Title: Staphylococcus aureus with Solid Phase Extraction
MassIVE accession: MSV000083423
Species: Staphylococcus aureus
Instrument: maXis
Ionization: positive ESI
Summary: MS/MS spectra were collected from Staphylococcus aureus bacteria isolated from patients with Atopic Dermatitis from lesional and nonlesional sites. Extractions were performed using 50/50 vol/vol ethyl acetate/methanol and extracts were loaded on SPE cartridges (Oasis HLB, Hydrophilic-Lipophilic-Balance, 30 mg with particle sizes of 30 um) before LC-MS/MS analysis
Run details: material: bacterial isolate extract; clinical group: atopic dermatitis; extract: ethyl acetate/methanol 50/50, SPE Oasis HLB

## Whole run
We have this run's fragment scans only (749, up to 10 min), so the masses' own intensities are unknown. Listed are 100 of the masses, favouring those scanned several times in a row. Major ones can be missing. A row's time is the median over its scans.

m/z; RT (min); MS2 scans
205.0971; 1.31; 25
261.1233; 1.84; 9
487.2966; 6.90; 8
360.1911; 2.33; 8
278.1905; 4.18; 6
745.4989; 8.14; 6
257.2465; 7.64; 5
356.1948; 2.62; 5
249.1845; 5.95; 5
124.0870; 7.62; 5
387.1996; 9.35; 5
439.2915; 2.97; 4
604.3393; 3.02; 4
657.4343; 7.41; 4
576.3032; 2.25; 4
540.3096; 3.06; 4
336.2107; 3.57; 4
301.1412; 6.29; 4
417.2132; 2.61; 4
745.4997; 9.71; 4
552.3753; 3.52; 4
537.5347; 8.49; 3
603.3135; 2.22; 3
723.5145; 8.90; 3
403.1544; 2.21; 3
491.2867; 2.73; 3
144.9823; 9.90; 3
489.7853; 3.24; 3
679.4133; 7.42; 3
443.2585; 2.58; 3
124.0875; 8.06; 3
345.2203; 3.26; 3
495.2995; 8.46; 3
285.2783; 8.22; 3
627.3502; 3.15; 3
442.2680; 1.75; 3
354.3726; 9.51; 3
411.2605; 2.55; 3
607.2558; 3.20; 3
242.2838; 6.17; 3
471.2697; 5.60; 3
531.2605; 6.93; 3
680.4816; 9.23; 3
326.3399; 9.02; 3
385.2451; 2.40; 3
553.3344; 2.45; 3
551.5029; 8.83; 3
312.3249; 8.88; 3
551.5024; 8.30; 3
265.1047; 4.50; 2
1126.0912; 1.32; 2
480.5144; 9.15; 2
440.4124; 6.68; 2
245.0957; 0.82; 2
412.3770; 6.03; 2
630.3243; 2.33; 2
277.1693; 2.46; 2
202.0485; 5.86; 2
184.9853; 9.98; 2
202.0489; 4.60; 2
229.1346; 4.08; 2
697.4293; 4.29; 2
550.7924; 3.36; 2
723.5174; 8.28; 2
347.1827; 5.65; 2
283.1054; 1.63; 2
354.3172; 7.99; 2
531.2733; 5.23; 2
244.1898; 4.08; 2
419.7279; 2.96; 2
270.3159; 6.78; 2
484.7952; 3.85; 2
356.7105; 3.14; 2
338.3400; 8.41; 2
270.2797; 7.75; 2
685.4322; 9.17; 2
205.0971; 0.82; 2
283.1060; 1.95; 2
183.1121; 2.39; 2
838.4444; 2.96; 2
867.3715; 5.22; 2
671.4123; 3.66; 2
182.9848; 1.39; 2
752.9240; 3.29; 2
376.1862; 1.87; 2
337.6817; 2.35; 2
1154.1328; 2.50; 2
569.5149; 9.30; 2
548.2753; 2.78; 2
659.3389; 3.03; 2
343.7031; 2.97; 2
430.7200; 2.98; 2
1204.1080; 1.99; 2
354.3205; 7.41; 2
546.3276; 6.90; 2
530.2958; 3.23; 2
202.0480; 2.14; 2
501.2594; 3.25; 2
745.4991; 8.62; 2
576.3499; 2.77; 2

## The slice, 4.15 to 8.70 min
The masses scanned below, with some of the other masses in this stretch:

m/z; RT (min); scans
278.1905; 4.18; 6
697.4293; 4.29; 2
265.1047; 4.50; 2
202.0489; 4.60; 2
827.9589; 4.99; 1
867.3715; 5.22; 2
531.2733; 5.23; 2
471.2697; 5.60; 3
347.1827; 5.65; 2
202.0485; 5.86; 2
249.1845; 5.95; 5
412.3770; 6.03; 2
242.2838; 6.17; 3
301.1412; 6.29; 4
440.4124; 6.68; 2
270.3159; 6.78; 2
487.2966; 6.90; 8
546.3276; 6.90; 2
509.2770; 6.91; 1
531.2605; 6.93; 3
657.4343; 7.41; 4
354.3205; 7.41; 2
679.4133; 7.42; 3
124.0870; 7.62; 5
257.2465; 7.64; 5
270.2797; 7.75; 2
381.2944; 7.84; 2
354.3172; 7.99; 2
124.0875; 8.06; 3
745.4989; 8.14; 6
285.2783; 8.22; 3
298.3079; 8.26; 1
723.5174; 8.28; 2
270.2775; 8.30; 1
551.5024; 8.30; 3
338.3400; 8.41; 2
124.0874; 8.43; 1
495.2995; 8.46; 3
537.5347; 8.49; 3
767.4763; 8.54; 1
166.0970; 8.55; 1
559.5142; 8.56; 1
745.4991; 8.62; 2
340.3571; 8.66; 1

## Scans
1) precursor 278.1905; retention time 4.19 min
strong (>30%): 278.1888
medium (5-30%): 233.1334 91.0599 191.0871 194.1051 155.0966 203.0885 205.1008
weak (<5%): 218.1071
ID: Assigned ions: 233.1334 C18H17+, 205.1008 C16H13+. Composition C20H24N+; not identified further.

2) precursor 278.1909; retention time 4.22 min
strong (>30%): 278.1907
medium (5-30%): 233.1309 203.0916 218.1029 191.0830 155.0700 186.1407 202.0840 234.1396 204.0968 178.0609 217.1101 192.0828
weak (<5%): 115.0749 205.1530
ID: Tentative composition C20H24N+.

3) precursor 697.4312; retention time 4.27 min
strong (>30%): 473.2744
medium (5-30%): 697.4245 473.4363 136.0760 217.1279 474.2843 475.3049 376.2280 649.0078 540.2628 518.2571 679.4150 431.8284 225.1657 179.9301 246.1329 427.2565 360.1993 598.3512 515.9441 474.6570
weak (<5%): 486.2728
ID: Likely formula C37H56N6O7 ([M+H]+, ion C37H57N6O7+). Class: Polypeptides. A better scan would help confirm this.

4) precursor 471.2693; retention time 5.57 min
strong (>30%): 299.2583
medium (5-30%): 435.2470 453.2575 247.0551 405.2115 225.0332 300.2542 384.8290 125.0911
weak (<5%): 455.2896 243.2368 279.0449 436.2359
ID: Probably LPG 15:0, C21H43O9P, as [M+H]+.

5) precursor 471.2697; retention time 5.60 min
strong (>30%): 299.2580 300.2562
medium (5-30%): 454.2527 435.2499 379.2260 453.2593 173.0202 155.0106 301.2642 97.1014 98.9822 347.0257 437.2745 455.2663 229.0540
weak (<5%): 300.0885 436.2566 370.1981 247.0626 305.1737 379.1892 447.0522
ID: Probably LPG 15:0, C21H43O9P, as [M+H]+.

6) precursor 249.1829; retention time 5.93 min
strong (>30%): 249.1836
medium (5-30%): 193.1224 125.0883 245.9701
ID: Tentative composition C16H25O2+. A better scan would help confirm this.

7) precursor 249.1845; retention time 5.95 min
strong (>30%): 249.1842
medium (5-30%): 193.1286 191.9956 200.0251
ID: Tentative composition C16H25O2+. A better scan would help confirm this.

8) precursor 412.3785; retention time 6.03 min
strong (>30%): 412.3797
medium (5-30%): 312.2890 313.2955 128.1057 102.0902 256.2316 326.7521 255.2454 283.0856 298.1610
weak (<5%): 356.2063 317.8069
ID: Tentative composition C25H50NO3+.
Ranked candidates: 0.27 7-(octadecanoylamino)heptanoic acid, CCCCCCCCCCCCCCCCCC(=O)NCCCCCCC(=O)O as [M+H]+; 0.05 2-(4-methylmorpholin-4-ium-4-yl)ethyl octadecanoate, CCCCCCCCCCCCCCCCCC(=O)OCC[N+]1(C)CCOCC1 as [M]+; 0.68 other

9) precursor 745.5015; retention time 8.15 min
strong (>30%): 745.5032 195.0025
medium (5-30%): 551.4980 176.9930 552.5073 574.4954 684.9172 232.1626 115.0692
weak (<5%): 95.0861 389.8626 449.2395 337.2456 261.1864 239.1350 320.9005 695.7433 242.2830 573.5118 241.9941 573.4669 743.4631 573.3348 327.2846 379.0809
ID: Likely formula C38H75O10P ([M+Na]+, ion C38H75NaO10P+). Class: Glycerophospholipids.

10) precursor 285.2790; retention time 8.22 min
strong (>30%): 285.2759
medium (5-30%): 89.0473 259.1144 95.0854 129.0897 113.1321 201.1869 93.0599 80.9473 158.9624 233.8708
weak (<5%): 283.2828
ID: Tentative composition C18H37O2+.

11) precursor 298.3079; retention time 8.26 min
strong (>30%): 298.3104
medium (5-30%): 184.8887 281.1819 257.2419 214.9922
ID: Tentative composition C19H40NO+.

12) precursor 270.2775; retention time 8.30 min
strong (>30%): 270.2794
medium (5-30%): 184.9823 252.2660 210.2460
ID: Tentative composition C17H36NO+.

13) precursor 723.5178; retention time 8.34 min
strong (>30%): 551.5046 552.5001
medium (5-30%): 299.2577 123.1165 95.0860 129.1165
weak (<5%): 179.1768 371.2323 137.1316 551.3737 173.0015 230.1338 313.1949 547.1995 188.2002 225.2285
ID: Fragment formulas: 551.5046 C35H67O4+, 299.2577 C18H35O3+, 123.1165 C9H15+. Tentative composition C38H76O10P+.

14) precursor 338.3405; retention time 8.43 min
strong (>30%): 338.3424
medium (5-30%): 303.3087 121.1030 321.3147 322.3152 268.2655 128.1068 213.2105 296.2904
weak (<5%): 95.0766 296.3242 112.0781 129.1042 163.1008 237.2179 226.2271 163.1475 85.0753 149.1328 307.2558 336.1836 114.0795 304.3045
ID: Composition C22H44NO+; not identified further. A better scan would help confirm this.

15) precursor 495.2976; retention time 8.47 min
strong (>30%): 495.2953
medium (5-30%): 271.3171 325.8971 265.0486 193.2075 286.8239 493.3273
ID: Composition C29H45NaO3P+; not identified further. Another ion of the same compound would help confirm this.

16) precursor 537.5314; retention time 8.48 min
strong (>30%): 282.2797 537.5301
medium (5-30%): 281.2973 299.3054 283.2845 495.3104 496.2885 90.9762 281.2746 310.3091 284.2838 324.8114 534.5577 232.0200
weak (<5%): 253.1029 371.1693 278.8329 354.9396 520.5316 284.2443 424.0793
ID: Fragment formulas: 310.3091 C20H40NO+, 299.3054 C18H39N2O+, 282.2797 C18H36NO+, 281.2973 C18H37N2+. [M+H]+ of C34H68N2O2; a weak lead is N-[2-(hexadecanoylamino)ethyl]hexadecanamide, CCCCCCCCCCCCCCCC(=O)NCCNC(=O)CCCCCCCCCCCCCCC or something close to it. Class: Fatty Acyls.

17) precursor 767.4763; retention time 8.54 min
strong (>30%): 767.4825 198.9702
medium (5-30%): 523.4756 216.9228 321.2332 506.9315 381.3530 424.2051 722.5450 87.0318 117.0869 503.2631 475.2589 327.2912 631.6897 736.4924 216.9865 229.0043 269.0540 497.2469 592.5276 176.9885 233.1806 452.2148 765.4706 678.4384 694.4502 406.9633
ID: Tentative composition C40H73NaO10P+. A better scan would help confirm this.

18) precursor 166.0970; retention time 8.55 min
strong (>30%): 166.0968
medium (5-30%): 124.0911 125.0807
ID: Tentative composition C8H12N3O+. A better scan would help confirm this.

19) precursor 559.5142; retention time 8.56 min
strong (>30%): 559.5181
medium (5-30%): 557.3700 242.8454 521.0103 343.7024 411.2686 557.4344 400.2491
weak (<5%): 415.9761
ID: Appears at about the same time as scan 16, and the two masses fit one molecule, C34H68N2O2, as [M+H]+ there and [M+Na]+ here. The ion is then C34H68N2NaO2+.

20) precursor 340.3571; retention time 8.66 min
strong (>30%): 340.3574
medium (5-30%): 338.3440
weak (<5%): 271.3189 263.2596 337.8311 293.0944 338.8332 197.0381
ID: Tentative composition C22H46NO+.

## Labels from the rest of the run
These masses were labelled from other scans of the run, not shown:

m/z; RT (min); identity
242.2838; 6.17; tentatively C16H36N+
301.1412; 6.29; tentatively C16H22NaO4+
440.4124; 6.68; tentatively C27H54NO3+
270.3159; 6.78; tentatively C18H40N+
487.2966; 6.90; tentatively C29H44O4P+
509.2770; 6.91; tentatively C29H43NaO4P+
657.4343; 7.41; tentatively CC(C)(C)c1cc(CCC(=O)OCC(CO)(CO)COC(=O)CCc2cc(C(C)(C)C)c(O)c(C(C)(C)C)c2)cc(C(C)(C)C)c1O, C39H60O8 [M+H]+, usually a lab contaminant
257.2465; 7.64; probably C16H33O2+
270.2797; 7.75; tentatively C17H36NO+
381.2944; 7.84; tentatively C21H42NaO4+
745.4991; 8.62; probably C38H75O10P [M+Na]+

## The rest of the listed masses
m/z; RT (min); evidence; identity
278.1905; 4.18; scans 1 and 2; probably C20H24N+
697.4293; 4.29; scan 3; probably C37H56N6O7 [M+H]+
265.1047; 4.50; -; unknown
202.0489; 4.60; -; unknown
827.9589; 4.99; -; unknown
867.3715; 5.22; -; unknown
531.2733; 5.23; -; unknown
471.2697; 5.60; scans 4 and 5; likely LPG 15:0, C21H43O9P [M+H]+
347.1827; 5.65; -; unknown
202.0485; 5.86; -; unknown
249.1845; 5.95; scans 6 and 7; tentatively C16H25O2+
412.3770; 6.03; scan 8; tentatively C25H50NO3+
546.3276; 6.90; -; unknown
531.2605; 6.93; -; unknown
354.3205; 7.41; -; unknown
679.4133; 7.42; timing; probably [M+Na]+ of the molecule that gives 657.4343 (C39H60O8), usually a lab contaminant
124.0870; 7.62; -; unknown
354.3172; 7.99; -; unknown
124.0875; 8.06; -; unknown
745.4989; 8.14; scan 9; probably C38H75O10P [M+Na]+
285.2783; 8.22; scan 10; tentatively C18H37O2+
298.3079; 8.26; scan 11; tentatively C19H40NO+
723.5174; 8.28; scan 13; tentatively C38H76O10P+
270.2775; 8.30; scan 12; tentatively C17H36NO+
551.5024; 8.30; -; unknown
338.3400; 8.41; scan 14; probably C22H44NO+
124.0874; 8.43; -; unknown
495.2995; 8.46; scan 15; probably C29H45NaO3P+
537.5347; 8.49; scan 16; tentatively N-[2-(hexadecanoylamino)ethyl]hexadecanamide or an isomer, C34H68N2O2 [M+H]+, usually a lab contaminant
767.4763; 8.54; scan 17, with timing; tentatively C40H73NaO10P+, though it may just be [M+2Na-H]+ of the molecule that gives 745.4991 (C38H75O10P)
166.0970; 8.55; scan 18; tentatively C8H12N3O+
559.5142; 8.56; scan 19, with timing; probably [M+Na]+ of the molecule that gives 537.5347 (tentatively N-[2-(hexadecanoylamino)ethyl]hexadecanamide or an isomer), usually a lab contaminant
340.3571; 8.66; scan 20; tentatively C22H46NO+

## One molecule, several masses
- At 7.41 min, 2 masses probably come from one molecule, tentatively CC(C)(C)c1cc(CCC(=O)OCC(CO)(CO)COC(=O)CCc2cc(C(C)(C)C)c(O)c(C(C)(C)C)c2)cc(C(C)(C)C)c1O (C39H60O8), usually a lab contaminant: 657.4343 [M+H]+ and 679.4133 [M+Na]+.
- At 8.49 min, 2 masses probably come from one molecule, tentatively N-[2-(hexadecanoylamino)ethyl]hexadecanamide or an isomer (C34H68N2O2), usually a lab contaminant: 537.5347 [M+H]+ and 559.5142 [M+Na]+.